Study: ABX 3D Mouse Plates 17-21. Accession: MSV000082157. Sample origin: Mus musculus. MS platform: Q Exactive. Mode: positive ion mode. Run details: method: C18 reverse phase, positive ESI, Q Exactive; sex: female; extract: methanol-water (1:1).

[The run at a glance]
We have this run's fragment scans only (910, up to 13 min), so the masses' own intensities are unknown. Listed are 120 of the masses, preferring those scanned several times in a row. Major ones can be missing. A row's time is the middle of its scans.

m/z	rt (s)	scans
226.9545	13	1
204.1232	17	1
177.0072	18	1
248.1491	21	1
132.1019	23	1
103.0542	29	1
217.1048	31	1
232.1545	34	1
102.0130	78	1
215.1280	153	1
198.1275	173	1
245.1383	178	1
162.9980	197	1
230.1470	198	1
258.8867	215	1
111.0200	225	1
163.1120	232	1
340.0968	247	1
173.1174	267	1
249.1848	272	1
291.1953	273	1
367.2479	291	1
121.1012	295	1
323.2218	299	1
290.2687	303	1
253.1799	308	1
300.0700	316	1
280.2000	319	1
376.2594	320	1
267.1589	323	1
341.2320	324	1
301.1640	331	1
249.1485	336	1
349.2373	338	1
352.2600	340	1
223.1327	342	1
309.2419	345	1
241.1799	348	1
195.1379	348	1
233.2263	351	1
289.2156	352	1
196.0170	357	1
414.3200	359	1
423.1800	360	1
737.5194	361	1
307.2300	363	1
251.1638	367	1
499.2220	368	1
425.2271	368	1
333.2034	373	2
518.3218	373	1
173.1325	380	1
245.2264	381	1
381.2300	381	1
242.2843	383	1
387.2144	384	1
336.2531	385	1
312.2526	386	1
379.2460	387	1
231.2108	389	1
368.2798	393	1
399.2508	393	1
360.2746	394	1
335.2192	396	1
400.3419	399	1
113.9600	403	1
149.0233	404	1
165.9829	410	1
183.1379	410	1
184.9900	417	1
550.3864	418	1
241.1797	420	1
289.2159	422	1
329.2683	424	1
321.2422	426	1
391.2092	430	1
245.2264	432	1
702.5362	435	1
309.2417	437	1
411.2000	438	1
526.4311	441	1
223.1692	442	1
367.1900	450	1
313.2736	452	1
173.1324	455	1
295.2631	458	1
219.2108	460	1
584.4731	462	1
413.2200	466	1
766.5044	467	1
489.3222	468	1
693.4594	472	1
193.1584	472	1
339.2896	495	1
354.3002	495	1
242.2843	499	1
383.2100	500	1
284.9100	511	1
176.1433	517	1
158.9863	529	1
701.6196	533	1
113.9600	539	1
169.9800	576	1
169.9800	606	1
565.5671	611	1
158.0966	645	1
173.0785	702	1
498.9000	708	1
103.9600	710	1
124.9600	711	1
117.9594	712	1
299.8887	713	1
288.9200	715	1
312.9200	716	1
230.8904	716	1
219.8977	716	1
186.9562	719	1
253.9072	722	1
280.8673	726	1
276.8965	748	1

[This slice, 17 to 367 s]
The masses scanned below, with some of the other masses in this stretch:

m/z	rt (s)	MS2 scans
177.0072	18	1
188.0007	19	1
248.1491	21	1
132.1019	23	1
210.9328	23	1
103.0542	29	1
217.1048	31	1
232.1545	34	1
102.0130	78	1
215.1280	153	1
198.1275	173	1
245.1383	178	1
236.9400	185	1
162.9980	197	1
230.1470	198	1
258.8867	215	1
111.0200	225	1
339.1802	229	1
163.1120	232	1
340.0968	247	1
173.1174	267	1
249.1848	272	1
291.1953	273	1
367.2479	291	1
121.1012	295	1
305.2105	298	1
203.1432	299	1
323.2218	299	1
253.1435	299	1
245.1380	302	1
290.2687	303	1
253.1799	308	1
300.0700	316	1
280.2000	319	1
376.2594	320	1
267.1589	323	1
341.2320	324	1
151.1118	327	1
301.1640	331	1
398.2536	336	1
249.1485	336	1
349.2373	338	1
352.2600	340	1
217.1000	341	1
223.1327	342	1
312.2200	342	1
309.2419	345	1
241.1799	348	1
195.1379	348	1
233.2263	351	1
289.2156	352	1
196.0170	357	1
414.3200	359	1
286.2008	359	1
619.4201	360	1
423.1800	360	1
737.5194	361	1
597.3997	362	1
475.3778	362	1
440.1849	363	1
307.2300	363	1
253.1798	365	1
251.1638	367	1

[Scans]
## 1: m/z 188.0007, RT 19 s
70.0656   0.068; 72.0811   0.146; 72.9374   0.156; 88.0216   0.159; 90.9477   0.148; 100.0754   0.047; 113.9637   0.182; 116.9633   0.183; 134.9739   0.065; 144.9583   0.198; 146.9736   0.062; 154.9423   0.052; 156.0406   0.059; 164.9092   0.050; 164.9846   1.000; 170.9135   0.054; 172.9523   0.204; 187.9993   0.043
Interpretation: Likely inorganic or metal-containing ion. (p = 0.80)

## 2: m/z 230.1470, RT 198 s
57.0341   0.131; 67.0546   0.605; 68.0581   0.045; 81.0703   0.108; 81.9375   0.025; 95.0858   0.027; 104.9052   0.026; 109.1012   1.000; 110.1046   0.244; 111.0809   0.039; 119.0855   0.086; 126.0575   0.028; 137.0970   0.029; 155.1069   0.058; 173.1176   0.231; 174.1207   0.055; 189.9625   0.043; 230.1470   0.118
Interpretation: Likely formula C12H20O4 ([M+H]+, ion C12H21O4+). What was isolated is the M+1 isotope of that ion. (p = 0.91)

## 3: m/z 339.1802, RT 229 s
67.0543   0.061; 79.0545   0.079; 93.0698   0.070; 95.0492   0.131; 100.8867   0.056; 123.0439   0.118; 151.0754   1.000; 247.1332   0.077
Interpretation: Ion formula probably C18H27O6+. (p = 0.58).
Assigned peaks:
  247.1332: C15H19O3+ (loss of C3H8O3)
  151.0754: C9H11O2+
  123.0439: C7H7O2+
  95.0492: C6H7O+
  93.0698: C7H9+
  79.0545: C6H7+
  67.0543: C5H7+

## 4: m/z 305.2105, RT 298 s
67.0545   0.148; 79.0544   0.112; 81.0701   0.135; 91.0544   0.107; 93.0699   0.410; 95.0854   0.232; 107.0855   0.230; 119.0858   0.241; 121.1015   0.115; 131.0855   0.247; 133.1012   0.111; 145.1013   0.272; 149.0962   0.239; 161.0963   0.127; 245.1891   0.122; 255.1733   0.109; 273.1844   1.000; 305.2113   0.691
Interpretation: The ion is C19H29O3+. (p = 1.00).
Structure candidates for C19H28O3 [M+H]+, most likely first:
  CCC=CC=C1C(=O)C=CC1CCCCCCCC(=O)OC: 24%
  something else: 76%
Assigned peaks:
  305.2113: C19H29O3+ (precursor)
  273.1844: C18H25O2+ (loss of CH4O)
  245.1891: C17H25O+ (loss of C2H4O2)
  161.0963: C11H13O+
  149.0962: C10H13O+
  145.1013: C11H13+
  133.1012: C10H13+
  131.0855: C10H11+
  121.1015: C9H13+
  119.0858: C9H11+
  107.0855: C8H11+
  95.0854: C7H11+
  93.0699: C7H9+
  91.0544: C7H7+
  81.0701: C6H9+
  79.0544: C6H7+
  67.0545: C5H7+

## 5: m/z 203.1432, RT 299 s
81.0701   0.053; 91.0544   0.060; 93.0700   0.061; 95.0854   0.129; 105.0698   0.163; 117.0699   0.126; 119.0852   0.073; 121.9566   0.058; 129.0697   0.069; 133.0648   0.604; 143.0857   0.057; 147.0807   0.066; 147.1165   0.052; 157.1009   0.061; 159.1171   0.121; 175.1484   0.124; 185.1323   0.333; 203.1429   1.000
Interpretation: The ion is C14H19O+. (p = 1.00).
Assigned peaks:
  203.1429: C14H19O+ (precursor)
  185.1323: C14H17+ (loss of H2O)
  175.1484: C13H19+ (loss of CO)
  159.1171: C12H15+ (loss of C2H4O)
  157.1009: C12H13+ (loss of C2H6O)
  147.1165: C11H15+ (loss of C3H4O)
  147.0807: C10H11O+ (loss of C4H8)
  143.0857: C11H11+ (loss of C3H8O)
  133.0648: C9H9O+ (loss of C5H10)
  129.0697: C10H9+ (loss of C4H10O)
  119.0852: C9H11+ (loss of C5H8O)
  117.0699: C9H9+ (loss of C5H10O)
  105.0698: C8H9+ (loss of C6H10O)
  95.0854: C7H11+
  93.0700: C7H9+
  91.0544: C7H7+
  81.0701: C6H9+

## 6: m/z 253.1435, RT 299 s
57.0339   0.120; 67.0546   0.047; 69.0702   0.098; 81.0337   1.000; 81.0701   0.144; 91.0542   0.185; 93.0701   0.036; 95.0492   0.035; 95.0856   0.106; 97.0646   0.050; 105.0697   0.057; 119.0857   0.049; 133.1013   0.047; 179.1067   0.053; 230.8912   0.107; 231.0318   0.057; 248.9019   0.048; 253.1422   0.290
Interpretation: The ion is C14H21O4+. (p = 0.99).
Assigned peaks:
  253.1422: C14H21O4+ (precursor)
  179.1067: C11H15O2+ (loss of C3H6O2)
  133.1013: C10H13+
  119.0857: C9H11+
  105.0697: C8H9+
  97.0646: C6H9O+
  95.0856: C7H11+
  91.0542: C7H7+
  81.0701: C6H9+
  81.0337: C5H5O+
  69.0702: C5H9+
  67.0546: C5H7+
  57.0339: C3H5O+

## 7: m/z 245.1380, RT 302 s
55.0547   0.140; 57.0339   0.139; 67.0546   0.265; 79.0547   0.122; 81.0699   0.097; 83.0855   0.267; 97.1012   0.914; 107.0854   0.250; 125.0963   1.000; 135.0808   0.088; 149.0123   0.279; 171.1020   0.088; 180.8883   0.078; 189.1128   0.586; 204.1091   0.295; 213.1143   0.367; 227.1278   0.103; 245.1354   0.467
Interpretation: The ion is C12H21O5+. (p = 0.99).
Assigned peaks:
  227.1278: C12H19O4+ (loss of H2O)
  189.1128: C9H17O4+ (loss of C3H4O)
  171.1020: C9H15O3+ (loss of C3H6O2)
  135.0808: C9H11O+
  125.0963: C8H13O+
  107.0854: C8H11+
  97.1012: C7H13+
  83.0855: C6H11+
  81.0699: C6H9+
  79.0547: C6H7+
  67.0546: C5H7+
  57.0339: C3H5O+
  55.0547: C4H7+

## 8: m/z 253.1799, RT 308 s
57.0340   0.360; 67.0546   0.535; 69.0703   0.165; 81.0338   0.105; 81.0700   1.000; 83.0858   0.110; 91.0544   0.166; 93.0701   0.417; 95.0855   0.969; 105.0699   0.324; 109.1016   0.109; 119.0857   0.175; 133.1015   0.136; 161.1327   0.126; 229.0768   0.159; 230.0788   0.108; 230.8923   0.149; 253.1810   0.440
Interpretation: The ion is C15H25O3+. (p = 1.00).
Assigned peaks:
  253.1810: C15H25O3+ (precursor)
  161.1327: C12H17+ (loss of C3H8O3)
  133.1015: C10H13+
  119.0857: C9H11+
  109.1016: C8H13+
  105.0699: C8H9+
  95.0855: C7H11+
  93.0701: C7H9+
  91.0544: C7H7+
  83.0858: C6H11+
  81.0700: C6H9+
  81.0338: C5H5O+
  69.0703: C5H9+
  67.0546: C5H7+
  57.0340: C3H5O+

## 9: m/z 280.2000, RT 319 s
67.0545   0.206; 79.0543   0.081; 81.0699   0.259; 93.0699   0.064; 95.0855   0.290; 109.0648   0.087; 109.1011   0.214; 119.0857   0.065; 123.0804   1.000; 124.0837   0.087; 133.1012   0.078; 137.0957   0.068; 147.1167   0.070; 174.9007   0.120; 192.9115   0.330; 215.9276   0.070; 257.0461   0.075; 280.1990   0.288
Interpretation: Fragments with one fitting formula: 147.1167 C11H15+, 137.0957 C9H13O+, 123.0804 C8H11O+, 109.1011 C8H13+, 109.0648 C7H9O+, 95.0855 C7H11+, 93.0699 C7H9+, 81.0699 C6H9+, 79.0543 C6H7+, 67.0545 C5H7+.

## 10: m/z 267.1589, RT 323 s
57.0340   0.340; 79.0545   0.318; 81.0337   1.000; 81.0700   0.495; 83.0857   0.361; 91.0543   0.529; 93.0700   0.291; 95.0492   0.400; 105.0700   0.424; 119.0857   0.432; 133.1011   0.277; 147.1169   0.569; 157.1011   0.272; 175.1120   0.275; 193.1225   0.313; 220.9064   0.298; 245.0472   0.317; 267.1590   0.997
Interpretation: The ion is C15H23O4+. (p = 0.90).
Structure candidates for C15H24O5 [M+H-H2O]+, most likely first:
  O=C(CCCCCCCc1ccco1)OCC(O)CO (in silico): 13%
  CCC=CCC1C(=O)CCC1CC(=O)OCC(O)CO: 6%
  something else: 81%
Assigned peaks:
  267.1590: C15H23O4+ (precursor)
  193.1225: C12H17O2+ (loss of C3H6O2)
  175.1120: C12H15O+ (loss of C3H8O3)
  157.1011: C12H13+
  147.1169: C11H15+
  133.1011: C10H13+
  119.0857: C9H11+
  105.0700: C8H9+
  95.0492: C6H7O+
  93.0700: C7H9+
  91.0543: C7H7+
  83.0857: C6H11+
  81.0700: C6H9+
  81.0337: C5H5O+
  79.0545: C6H7+
  57.0340: C3H5O+

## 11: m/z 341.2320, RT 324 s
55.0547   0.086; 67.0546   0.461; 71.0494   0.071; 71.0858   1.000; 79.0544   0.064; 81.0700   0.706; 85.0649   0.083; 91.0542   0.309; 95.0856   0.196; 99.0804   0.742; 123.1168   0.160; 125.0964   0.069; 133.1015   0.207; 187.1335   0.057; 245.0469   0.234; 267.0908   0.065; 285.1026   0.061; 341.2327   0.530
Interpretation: The ion is C19H33O5+. This ion alone may not settle the call. (p = 0.97).
Assigned peaks:
  341.2327: C19H33O5+ (precursor)
  187.1335: C10H19O3+
  133.1015: C10H13+
  125.0964: C8H13O+
  123.1168: C9H15+
  99.0804: C6H11O+
  95.0856: C7H11+
  91.0542: C7H7+
  85.0649: C5H9O+
  81.0700: C6H9+
  79.0544: C6H7+
  71.0858: C5H11+
  71.0494: C4H7O+
  67.0546: C5H7+
  55.0547: C4H7+

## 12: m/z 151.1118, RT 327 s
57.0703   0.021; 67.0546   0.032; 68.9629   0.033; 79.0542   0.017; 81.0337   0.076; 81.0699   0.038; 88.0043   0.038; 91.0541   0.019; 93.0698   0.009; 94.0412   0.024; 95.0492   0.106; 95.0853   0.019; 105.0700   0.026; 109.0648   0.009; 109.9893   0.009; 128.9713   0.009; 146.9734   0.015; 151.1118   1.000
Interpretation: Tentatively (5-pentylfuran-2-yl)methanol, CCCCCc1ccc(CO)o1 (C10H16O2, [M+H-H2O]+). (p = 0.63).
Structure candidates for C10H16O2 [M+H-H2O]+, most likely first:
  (5-pentylfuran-2-yl)methanol, CCCCCc1ccc(CO)o1: 63%
  something else: 37%
Assigned peaks:
  151.1118: C10H15O+ (precursor)
  109.0648: C7H9O+ (loss of C3H6)
  105.0700: C8H9+ (loss of C2H6O)
  95.0853: C7H11+ (loss of C3H4O)
  95.0492: C6H7O+ (loss of C4H8)
  94.0412: C6H6O+•
  93.0698: C7H9+ (loss of C3H6O)
  91.0541: C7H7+ (loss of C3H8O)
  81.0699: C6H9+ (loss of C4H6O)
  81.0337: C5H5O+ (loss of C5H10)
  79.0542: C6H7+ (loss of C4H8O)
  67.0546: C5H7+ (loss of C5H8O)
  57.0703: C4H9+ (loss of C6H6O)

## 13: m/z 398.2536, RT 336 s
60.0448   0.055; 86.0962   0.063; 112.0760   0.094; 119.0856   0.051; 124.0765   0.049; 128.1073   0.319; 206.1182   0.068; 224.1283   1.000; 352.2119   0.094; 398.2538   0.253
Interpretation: The ion is best explained as C21H36NO6+.
Assigned peaks:
  398.2538: C21H36NO6+ (precursor)
  352.2119: C19H30NO5+ (loss of C2H6O)
  224.1283: C12H18NO3+
  206.1182: C12H16NO2+
  128.1073: C7H14NO+
  124.0765: C7H10NO+
  119.0856: C9H11+
  112.0760: C6H10NO+
  86.0962: C5H12N+
  60.0448: C2H6NO+

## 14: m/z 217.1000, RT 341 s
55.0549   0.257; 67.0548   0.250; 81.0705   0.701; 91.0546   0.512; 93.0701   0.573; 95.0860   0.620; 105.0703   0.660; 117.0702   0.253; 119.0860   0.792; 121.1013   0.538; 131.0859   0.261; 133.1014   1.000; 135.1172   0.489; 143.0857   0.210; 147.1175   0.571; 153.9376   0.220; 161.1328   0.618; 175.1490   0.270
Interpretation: Fragments with one fitting formula: 143.0857 C11H11+, 135.1172 C10H15+, 121.1013 C9H13+, 117.0702 C9H9+, 95.0860 C7H11+, 93.0701 C7H9+, 91.0546 C7H7+, 67.0548 C5H7+. Possible markers: 91.0546 (benzyl or tropylium).

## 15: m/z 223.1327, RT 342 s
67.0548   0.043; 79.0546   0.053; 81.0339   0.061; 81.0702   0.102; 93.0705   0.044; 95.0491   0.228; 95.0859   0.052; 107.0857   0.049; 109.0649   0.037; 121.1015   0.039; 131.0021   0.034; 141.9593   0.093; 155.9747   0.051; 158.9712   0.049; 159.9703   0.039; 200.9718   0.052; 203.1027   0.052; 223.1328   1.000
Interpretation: The ion is C13H19O3+. (p = 0.99).
Assigned peaks:
  223.1328: C13H19O3+ (precursor)
  121.1015: C9H13+
  109.0649: C7H9O+
  107.0857: C8H11+
  95.0859: C7H11+
  95.0491: C6H7O+
  93.0705: C7H9+
  81.0702: C6H9+
  81.0339: C5H5O+
  79.0546: C6H7+
  67.0548: C5H7+

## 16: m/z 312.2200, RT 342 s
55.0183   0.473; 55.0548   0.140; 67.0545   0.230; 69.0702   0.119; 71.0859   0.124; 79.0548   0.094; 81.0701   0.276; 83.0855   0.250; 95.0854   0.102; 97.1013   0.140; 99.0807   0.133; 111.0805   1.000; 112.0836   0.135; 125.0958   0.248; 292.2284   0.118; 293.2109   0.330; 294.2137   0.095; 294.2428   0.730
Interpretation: Fragments with one fitting formula: 111.0805 C7H11O+, 99.0807 C6H11O+, 97.1013 C7H13+, 95.0854 C7H11+, 83.0855 C6H11+, 81.0701 C6H9+, 79.0548 C6H7+, 71.0859 C5H11+, 69.0702 C5H9+, 67.0545 C5H7+, 55.0548 C4H7+, 55.0183 C3H3O+.

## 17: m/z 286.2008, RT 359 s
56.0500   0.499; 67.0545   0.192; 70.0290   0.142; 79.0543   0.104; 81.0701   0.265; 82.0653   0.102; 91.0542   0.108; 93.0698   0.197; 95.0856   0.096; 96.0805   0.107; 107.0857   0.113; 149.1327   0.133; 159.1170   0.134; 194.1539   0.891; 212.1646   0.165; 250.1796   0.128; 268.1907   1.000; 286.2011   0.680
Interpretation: The ion is C15H28NO4+. (p = 0.99).
Assigned peaks:
  286.2011: C15H28NO4+ (precursor)
  268.1907: C15H26NO3+ (loss of H2O)
  250.1796: C15H24NO2+ (loss of 2 H2O)
  212.1646: C12H22NO2+ (loss of C3H6O2)
  194.1539: C12H20NO+ (loss of C3H8O3)
  159.1170: C12H15+
  149.1327: C11H17+
  107.0857: C8H11+
  96.0805: C6H10N+
  95.0856: C7H11+
  93.0698: C7H9+
  91.0542: C7H7+
  82.0653: C5H8N+
  81.0701: C6H9+
  79.0543: C6H7+
  70.0290: C3H4NO+
  67.0545: C5H7+
  56.0500: C3H6N+

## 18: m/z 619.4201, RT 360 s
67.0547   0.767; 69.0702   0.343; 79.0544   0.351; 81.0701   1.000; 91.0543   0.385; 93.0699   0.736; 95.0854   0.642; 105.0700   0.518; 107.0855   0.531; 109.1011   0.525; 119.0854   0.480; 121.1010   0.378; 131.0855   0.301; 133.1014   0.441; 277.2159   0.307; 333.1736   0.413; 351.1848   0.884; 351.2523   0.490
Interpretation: The ion is C36H59O8+. (p = 0.92).
Assigned peaks:
  351.2523: C21H35O4+
  277.2159: C18H29O2+
  133.1014: C10H13+
  131.0855: C10H11+
  121.1010: C9H13+
  119.0854: C9H11+
  109.1011: C8H13+
  107.0855: C8H11+
  105.0700: C8H9+
  95.0854: C7H11+
  93.0699: C7H9+
  91.0543: C7H7+
  81.0701: C6H9+
  79.0544: C6H7+
  69.0702: C5H9+
  67.0547: C5H7+

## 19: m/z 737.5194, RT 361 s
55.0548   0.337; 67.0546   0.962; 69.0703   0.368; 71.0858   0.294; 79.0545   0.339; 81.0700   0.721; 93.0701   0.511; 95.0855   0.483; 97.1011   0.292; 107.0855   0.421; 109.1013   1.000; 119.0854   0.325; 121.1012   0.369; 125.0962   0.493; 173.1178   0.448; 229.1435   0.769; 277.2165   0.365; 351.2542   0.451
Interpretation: The ion is C42H73O10+. (p = 0.93).
Assigned peaks:
  351.2542: C21H35O4+
  277.2165: C18H29O2+
  229.1435: C12H21O4+
  173.1178: C9H17O3+
  125.0962: C8H13O+
  121.1012: C9H13+
  119.0854: C9H11+
  109.1013: C8H13+
  107.0855: C8H11+
  97.1011: C7H13+
  95.0855: C7H11+
  93.0701: C7H9+
  81.0700: C6H9+
  79.0545: C6H7+
  71.0858: C5H11+
  69.0703: C5H9+
  67.0546: C5H7+
  55.0548: C4H7+

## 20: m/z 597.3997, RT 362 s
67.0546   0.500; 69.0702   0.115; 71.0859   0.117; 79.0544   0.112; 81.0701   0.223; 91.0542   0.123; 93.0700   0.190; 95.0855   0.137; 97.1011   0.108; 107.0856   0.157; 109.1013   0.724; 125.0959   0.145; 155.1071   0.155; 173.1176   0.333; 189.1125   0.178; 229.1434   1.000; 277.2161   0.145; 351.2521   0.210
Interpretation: The ion is C33H57O9+. (p = 0.92).
Assigned peaks:
  351.2521: C21H35O4+
  277.2161: C18H29O2+
  229.1434: C12H21O4+
  189.1125: C9H17O4+
  173.1176: C9H17O3+
  155.1071: C9H15O2+
  125.0959: C8H13O+
  109.1013: C8H13+
  107.0856: C8H11+
  97.1011: C7H13+
  95.0855: C7H11+
  93.0700: C7H9+
  91.0542: C7H7+
  81.0701: C6H9+
  79.0544: C6H7+
  71.0859: C5H11+
  69.0702: C5H9+
  67.0546: C5H7+

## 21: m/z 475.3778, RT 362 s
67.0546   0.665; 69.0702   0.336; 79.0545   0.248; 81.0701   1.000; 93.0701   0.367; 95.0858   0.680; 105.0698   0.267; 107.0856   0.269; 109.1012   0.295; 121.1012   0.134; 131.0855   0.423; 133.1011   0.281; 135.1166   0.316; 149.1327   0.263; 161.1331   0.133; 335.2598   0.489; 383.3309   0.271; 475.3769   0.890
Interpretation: The ion is C30H51O4+. (p = 0.99). Likely class: Glycerolipids.
Assigned peaks:
  475.3769: C30H51O4+ (precursor)
  383.3309: C27H43O+ (loss of C3H8O3)
  161.1331: C12H17+
  149.1327: C11H17+
  135.1166: C10H15+
  133.1011: C10H13+
  131.0855: C10H11+
  121.1012: C9H13+
  109.1012: C8H13+
  107.0856: C8H11+
  105.0698: C8H9+
  95.0858: C7H11+
  93.0701: C7H9+
  81.0701: C6H9+
  79.0545: C6H7+
  69.0702: C5H9+
  67.0546: C5H7+

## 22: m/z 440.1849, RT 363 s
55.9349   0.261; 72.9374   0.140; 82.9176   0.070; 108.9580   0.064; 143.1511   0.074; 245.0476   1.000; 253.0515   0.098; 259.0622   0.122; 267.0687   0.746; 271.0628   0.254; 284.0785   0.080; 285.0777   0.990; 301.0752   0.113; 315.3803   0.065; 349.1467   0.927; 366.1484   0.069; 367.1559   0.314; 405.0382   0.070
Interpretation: Tentative formulas, best first: C28H26NO4+, score 0.55; C20H30N3O6S+, score 0.11.

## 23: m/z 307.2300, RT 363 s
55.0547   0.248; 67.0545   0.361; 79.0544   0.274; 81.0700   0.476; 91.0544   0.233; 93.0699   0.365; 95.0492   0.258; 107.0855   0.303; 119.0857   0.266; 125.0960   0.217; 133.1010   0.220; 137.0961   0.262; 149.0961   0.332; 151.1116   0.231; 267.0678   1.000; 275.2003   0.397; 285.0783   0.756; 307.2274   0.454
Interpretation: Fragments with one fitting formula: 107.0855 C8H11+, 95.0492 C6H7O+, 93.0699 C7H9+, 91.0544 C7H7+, 81.0700 C6H9+, 79.0544 C6H7+, 67.0545 C5H7+, 55.0547 C4H7+. Possible markers: 91.0544 (benzyl or tropylium).

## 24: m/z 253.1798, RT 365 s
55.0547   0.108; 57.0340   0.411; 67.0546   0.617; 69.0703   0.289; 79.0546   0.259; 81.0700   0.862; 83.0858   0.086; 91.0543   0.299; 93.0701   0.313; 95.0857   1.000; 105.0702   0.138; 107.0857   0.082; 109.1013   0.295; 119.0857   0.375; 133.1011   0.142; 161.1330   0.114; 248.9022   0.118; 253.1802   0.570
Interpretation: The ion is C15H25O3+. (p = 1.00).
Assigned peaks:
  253.1802: C15H25O3+ (precursor)
  161.1330: C12H17+ (loss of C3H8O3)
  133.1011: C10H13+
  119.0857: C9H11+
  109.1013: C8H13+
  107.0857: C8H11+
  105.0702: C8H9+
  95.0857: C7H11+
  93.0701: C7H9+
  91.0543: C7H7+
  83.0858: C6H11+
  81.0700: C6H9+
  79.0546: C6H7+
  69.0703: C5H9+
  67.0546: C5H7+
  57.0340: C3H5O+
  55.0547: C4H7+

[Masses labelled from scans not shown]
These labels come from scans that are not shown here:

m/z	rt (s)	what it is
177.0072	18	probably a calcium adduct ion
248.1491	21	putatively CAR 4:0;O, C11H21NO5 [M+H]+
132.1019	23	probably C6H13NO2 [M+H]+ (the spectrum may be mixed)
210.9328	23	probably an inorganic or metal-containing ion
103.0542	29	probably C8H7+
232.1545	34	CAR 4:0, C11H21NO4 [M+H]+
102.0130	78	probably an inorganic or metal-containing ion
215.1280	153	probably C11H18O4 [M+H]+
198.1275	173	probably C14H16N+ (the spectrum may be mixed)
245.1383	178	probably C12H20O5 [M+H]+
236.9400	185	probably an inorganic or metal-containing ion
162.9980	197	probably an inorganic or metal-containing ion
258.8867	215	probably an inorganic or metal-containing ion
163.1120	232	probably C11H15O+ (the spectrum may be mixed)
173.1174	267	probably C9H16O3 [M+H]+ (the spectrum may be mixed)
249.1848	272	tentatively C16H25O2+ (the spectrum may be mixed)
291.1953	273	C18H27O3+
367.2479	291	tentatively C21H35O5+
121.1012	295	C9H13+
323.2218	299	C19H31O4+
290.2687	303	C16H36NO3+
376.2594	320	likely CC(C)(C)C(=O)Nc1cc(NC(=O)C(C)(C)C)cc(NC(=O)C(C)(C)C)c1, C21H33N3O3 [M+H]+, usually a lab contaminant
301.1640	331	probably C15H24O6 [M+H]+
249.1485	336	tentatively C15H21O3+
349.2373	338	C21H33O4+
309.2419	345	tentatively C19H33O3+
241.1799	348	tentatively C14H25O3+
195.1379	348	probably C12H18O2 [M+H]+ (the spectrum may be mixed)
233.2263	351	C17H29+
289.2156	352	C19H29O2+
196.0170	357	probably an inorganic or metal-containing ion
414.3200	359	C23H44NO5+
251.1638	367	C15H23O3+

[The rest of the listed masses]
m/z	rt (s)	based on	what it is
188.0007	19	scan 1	probably an inorganic or metal-containing ion
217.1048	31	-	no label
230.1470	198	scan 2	perhaps an isotope peak of C12H21O4+
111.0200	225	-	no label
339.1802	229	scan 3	tentatively C18H27O6+
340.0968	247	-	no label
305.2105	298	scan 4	C19H29O3+
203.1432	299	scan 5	C14H19O+
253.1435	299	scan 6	C14H21O4+
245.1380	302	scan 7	C12H21O5+
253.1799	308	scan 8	C15H25O3+
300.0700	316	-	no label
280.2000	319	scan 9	no label
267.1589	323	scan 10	C15H23O4+
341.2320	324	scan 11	probably C19H33O5+
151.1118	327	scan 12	tentatively (5-pentylfuran-2-yl)methanol, C10H16O2 [M+H-H2O]+
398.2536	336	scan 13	C21H36NO6+
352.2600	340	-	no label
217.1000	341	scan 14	no label
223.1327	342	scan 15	C13H19O3+
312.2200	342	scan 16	no label
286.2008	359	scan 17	C15H28NO4+
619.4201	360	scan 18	C36H59O8+
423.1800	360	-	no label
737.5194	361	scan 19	C42H73O10+
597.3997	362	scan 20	C33H57O9+
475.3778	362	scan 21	C30H51O4+
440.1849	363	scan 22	no label
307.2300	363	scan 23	no label
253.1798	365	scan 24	C15H25O3+